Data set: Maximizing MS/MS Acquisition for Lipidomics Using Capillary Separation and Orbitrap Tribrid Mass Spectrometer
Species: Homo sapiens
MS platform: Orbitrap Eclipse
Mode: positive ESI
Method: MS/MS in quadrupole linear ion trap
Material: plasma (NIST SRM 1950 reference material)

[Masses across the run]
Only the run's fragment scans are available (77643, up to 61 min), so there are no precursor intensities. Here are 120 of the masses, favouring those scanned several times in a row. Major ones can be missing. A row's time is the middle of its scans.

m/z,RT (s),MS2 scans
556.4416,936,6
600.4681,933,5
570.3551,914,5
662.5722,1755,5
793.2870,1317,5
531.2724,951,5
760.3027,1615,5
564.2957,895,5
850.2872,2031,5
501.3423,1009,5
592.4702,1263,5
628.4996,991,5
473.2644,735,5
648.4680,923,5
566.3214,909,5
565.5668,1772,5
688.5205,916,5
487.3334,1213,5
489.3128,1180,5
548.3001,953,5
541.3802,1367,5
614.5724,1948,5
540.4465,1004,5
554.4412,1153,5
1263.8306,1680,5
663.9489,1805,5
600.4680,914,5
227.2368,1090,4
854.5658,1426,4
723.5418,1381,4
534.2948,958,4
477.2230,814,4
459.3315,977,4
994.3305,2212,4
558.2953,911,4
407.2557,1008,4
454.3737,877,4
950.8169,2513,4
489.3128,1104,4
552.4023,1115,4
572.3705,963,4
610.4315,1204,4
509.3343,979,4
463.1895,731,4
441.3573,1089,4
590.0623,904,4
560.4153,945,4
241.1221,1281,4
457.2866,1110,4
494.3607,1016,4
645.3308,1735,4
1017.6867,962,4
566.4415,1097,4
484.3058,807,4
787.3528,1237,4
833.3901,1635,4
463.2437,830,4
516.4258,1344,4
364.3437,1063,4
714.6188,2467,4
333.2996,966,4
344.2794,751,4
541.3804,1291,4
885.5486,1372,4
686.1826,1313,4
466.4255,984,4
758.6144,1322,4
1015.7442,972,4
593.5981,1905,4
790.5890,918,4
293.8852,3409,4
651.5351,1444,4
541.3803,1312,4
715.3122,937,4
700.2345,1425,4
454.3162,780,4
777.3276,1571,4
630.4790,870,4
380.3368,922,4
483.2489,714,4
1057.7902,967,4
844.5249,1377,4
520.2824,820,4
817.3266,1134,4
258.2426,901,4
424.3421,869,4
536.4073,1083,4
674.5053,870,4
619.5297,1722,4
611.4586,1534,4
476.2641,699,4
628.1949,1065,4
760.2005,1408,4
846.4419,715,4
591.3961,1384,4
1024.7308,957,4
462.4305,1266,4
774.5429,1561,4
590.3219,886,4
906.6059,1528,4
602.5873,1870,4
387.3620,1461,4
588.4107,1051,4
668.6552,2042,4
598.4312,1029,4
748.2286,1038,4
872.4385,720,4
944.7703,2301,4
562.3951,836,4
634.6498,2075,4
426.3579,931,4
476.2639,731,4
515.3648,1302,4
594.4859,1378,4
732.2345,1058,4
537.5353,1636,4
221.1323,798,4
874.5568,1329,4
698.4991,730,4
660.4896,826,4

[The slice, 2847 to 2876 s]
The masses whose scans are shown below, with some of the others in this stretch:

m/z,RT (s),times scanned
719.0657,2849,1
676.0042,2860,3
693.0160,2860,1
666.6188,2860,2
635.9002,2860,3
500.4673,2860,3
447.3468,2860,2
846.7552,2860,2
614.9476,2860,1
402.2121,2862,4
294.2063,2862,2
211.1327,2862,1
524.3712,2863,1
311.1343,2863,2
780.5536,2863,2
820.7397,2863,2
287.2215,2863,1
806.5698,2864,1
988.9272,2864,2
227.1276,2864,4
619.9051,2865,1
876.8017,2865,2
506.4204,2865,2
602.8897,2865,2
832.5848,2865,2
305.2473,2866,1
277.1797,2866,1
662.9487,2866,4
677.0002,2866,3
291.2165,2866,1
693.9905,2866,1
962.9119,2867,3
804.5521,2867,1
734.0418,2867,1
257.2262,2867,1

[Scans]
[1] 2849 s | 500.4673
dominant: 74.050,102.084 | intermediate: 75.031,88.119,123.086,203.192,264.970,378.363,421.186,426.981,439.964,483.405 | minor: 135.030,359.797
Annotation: Tentative composition C30H62NO4+. This scan alone may not settle the call. Much of the strong signal is not assigned to this ion.

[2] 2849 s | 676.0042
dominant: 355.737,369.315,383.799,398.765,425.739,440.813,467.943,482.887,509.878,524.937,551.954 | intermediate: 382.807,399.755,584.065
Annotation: Reads as inorganic or metal-containing ion. Confidence 0.65.

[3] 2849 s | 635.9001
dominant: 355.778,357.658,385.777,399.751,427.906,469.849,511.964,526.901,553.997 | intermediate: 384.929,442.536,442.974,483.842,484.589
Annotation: Reads as inorganic or metal-containing ion. Confidence 0.65.

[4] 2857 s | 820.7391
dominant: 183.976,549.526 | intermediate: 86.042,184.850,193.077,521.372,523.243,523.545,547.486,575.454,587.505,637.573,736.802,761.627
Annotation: Tentative composition C51H98NO6+. Much of the strong signal is not assigned to this ion.

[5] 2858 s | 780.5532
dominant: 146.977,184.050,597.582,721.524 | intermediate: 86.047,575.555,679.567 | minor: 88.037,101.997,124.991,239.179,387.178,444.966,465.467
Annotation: Tentative composition C44H79NO8P+.

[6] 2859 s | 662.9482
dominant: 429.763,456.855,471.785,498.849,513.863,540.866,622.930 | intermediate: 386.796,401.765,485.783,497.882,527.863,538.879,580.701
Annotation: Reads as inorganic or metal-containing ion. Confidence 0.65.

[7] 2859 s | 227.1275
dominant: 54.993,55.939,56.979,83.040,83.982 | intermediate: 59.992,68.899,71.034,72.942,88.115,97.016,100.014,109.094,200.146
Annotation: The ion is C12H19O4+. This scan alone may not settle the call. Much of the strong signal is not assigned to this ion.

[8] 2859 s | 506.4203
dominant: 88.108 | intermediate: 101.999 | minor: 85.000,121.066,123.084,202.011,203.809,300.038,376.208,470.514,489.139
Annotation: Tentative composition C31H56NO4+. Much of the strong signal is not assigned to this ion.

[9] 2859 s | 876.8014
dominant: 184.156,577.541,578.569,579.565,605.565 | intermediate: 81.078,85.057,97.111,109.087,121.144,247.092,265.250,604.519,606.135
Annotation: Tentative composition C55H106NO6+. Much of the strong signal is not assigned to this ion.

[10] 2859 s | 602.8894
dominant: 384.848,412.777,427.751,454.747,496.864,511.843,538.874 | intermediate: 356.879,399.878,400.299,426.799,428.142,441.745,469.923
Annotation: Reads as inorganic or metal-containing ion. Confidence 0.65.

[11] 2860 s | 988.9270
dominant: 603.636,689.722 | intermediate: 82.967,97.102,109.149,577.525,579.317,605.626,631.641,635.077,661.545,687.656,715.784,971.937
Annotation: The ion is C63H122NO6+.

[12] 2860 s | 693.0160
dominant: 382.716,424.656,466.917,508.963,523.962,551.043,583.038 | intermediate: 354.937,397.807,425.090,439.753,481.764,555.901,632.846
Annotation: Reads as inorganic or metal-containing ion. Confidence 0.65.

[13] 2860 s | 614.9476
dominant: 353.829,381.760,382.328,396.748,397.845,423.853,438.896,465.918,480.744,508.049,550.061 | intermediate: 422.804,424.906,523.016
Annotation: Reads as inorganic or metal-containing ion. Confidence 0.65.

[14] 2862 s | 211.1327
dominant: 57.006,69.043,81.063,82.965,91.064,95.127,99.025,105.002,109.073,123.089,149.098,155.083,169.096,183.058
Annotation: Not annotated.

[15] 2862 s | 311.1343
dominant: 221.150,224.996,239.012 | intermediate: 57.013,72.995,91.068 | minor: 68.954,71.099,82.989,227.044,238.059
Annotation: Reads as siloxane background ion. This scan alone may not settle the call. Confidence 0.93.

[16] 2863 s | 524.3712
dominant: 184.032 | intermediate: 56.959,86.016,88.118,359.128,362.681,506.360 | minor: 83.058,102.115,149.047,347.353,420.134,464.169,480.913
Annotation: Tentative composition C26H55NO7P+.

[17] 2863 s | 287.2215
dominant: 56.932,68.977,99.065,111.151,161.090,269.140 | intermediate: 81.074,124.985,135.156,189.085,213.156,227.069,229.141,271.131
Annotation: Tentative composition C16H31O4+. This scan alone may not settle the call. Much of the strong signal is not assigned to this ion.

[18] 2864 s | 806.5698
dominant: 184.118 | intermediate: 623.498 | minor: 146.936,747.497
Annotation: The ion is C46H81NO8P+. This scan alone may not settle the call. Much of the strong signal is not assigned to this ion.

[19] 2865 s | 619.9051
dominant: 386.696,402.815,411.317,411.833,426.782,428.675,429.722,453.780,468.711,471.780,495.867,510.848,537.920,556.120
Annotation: Reads as inorganic or metal-containing ion. Confidence 0.65.

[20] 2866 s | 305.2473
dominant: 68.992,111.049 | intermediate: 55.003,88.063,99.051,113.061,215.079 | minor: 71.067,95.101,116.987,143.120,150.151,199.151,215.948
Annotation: Tentative composition C20H33O2+. Much of the strong signal is not assigned to this ion.

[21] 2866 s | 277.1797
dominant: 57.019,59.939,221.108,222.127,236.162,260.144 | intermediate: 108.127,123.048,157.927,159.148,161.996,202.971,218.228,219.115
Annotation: Tentative composition C17H25O3+. This ion alone may not settle the call. Much of the strong signal is not assigned to this ion.

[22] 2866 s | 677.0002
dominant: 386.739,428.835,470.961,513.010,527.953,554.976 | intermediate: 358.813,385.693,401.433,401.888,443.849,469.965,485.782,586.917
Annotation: Reads as inorganic or metal-containing ion. Confidence 0.65.

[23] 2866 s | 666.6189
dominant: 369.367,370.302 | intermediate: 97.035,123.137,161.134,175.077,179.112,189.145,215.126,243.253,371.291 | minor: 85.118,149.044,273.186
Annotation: The ion is C45H80NO2+. This scan alone may not settle the call. Much of the strong signal is not assigned to this ion.

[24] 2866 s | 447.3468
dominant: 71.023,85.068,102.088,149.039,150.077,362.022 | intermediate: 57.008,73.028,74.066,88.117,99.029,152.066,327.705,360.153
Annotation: Tentative composition C28H47O4+. Much of the strong signal is not assigned to this ion.

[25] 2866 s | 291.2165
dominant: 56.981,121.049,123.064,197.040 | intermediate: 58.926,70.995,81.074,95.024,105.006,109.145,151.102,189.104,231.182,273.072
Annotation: Tentative composition C15H31O5+.

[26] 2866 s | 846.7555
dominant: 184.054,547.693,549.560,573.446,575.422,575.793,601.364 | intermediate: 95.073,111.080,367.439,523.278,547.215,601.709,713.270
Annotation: Tentative composition C53H100NO6+. Much of the strong signal is not assigned to this ion.

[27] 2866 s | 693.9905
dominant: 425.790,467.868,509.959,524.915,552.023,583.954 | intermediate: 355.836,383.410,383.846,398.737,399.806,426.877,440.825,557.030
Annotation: Reads as inorganic or metal-containing ion. Confidence 0.65.

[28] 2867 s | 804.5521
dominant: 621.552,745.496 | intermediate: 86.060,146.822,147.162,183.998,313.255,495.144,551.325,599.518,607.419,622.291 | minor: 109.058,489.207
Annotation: Tentative composition C44H80NNaO8P+. This scan alone may not settle the call. Confidence 0.81.
Fragment ions: 599.518 C43H67O+; 183.998 CH8NNaO6P+; 86.060 C4H8NO+

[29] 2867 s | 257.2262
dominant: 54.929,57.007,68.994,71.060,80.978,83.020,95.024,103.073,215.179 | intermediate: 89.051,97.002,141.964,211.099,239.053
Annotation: Precursor loses C3H6 to 215.179.

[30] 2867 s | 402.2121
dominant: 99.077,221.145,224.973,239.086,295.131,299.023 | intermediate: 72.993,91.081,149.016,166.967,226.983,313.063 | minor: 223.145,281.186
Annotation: Reads as siloxane background ion. This scan alone may not settle the call. Confidence 0.93.

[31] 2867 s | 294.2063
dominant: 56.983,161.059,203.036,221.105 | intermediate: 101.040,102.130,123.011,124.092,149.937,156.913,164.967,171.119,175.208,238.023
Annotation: The ion is C17H28NO3+.

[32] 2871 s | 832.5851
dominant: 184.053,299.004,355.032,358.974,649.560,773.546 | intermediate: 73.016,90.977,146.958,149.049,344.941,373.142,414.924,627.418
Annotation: Tentative composition C48H83NO8P+.

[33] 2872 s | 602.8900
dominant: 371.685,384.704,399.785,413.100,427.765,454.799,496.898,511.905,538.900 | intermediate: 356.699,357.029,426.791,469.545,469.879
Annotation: Reads as inorganic or metal-containing ion. Confidence 0.65.

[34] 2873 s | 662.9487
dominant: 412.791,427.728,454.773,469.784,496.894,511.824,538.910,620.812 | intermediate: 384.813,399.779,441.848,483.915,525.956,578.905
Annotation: Reads as inorganic or metal-containing ion. Confidence 0.65.

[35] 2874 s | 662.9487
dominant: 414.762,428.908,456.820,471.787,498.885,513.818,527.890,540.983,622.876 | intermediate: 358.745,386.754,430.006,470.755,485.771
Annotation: Reads as inorganic or metal-containing ion. Confidence 0.65.

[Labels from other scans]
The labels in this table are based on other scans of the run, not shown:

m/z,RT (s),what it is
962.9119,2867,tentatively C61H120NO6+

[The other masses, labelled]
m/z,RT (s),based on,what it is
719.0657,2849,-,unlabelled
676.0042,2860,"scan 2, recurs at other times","probably an inorganic or metal-containing ion (perhaps background, or a peak's tail)"
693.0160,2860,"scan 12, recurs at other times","probably an inorganic or metal-containing ion (perhaps background, or a peak's tail)"
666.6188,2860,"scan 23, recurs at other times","probably C45H80NO2+ (the spectrum may be mixed) (perhaps background, or a peak's tail)"
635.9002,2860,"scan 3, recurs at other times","probably an inorganic or metal-containing ion (perhaps background, or a peak's tail)"
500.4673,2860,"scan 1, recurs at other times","tentatively C30H62NO4+ (the spectrum may be mixed) (perhaps background, or a peak's tail)"
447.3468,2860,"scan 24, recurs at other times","tentatively C28H47O4+ (the spectrum may be mixed) (perhaps background, or a peak's tail)"
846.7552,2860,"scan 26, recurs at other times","tentatively C53H100NO6+ (the spectrum may be mixed) (perhaps background, or a peak's tail)"
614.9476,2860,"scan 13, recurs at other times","probably an inorganic or metal-containing ion (perhaps background, or a peak's tail)"
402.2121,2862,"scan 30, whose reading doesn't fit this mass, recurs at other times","unlabelled (perhaps background, or a peak's tail)"
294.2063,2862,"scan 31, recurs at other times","probably C17H28NO3+ (perhaps background, or a peak's tail)"
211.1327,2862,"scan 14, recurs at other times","unlabelled (perhaps background, or a peak's tail)"
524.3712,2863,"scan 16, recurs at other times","tentatively C26H55NO7P+ (perhaps background, or a peak's tail)"
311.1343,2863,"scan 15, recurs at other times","probably a siloxane background ion (perhaps background, or a peak's tail)"
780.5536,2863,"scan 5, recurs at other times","tentatively C44H79NO8P+ (perhaps background, or a peak's tail)"
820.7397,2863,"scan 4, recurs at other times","tentatively C51H98NO6+ (the spectrum may be mixed) (perhaps background, or a peak's tail)"
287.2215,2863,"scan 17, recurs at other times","tentatively C16H31O4+ (the spectrum may be mixed) (perhaps background, or a peak's tail)"
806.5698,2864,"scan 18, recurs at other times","probably C46H81NO8P+ (the spectrum may be mixed) (perhaps background, or a peak's tail)"
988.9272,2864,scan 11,probably C63H122NO6+
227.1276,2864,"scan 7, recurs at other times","probably C12H19O4+ (the spectrum may be mixed) (perhaps background, or a peak's tail)"
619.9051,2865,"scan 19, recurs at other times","probably an inorganic or metal-containing ion (perhaps background, or a peak's tail)"
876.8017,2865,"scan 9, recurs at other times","tentatively C55H106NO6+ (the spectrum may be mixed) (perhaps background, or a peak's tail)"
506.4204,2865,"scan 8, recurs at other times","tentatively C31H56NO4+ (the spectrum may be mixed) (perhaps background, or a peak's tail)"
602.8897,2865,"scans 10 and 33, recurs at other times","probably an inorganic or metal-containing ion (perhaps background, or a peak's tail)"
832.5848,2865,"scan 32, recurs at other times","tentatively C48H83NO8P+ (perhaps background, or a peak's tail)"
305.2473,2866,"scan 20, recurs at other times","tentatively C20H33O2+ (the spectrum may be mixed) (perhaps background, or a peak's tail)"
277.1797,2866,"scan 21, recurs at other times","tentatively C17H25O3+ (the spectrum may be mixed) (perhaps background, or a peak's tail)"
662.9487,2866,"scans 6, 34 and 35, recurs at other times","probably an inorganic or metal-containing ion (perhaps background, or a peak's tail)"
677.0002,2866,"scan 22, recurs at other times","probably an inorganic or metal-containing ion (perhaps background, or a peak's tail)"
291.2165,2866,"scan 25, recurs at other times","tentatively C15H31O5+ (perhaps background, or a peak's tail)"
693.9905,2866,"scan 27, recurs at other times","probably an inorganic or metal-containing ion (perhaps background, or a peak's tail)"
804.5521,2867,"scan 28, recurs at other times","tentatively C44H80NNaO8P+ (perhaps background, or a peak's tail)"
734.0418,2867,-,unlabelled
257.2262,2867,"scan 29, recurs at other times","unlabelled (perhaps background, or a peak's tail)"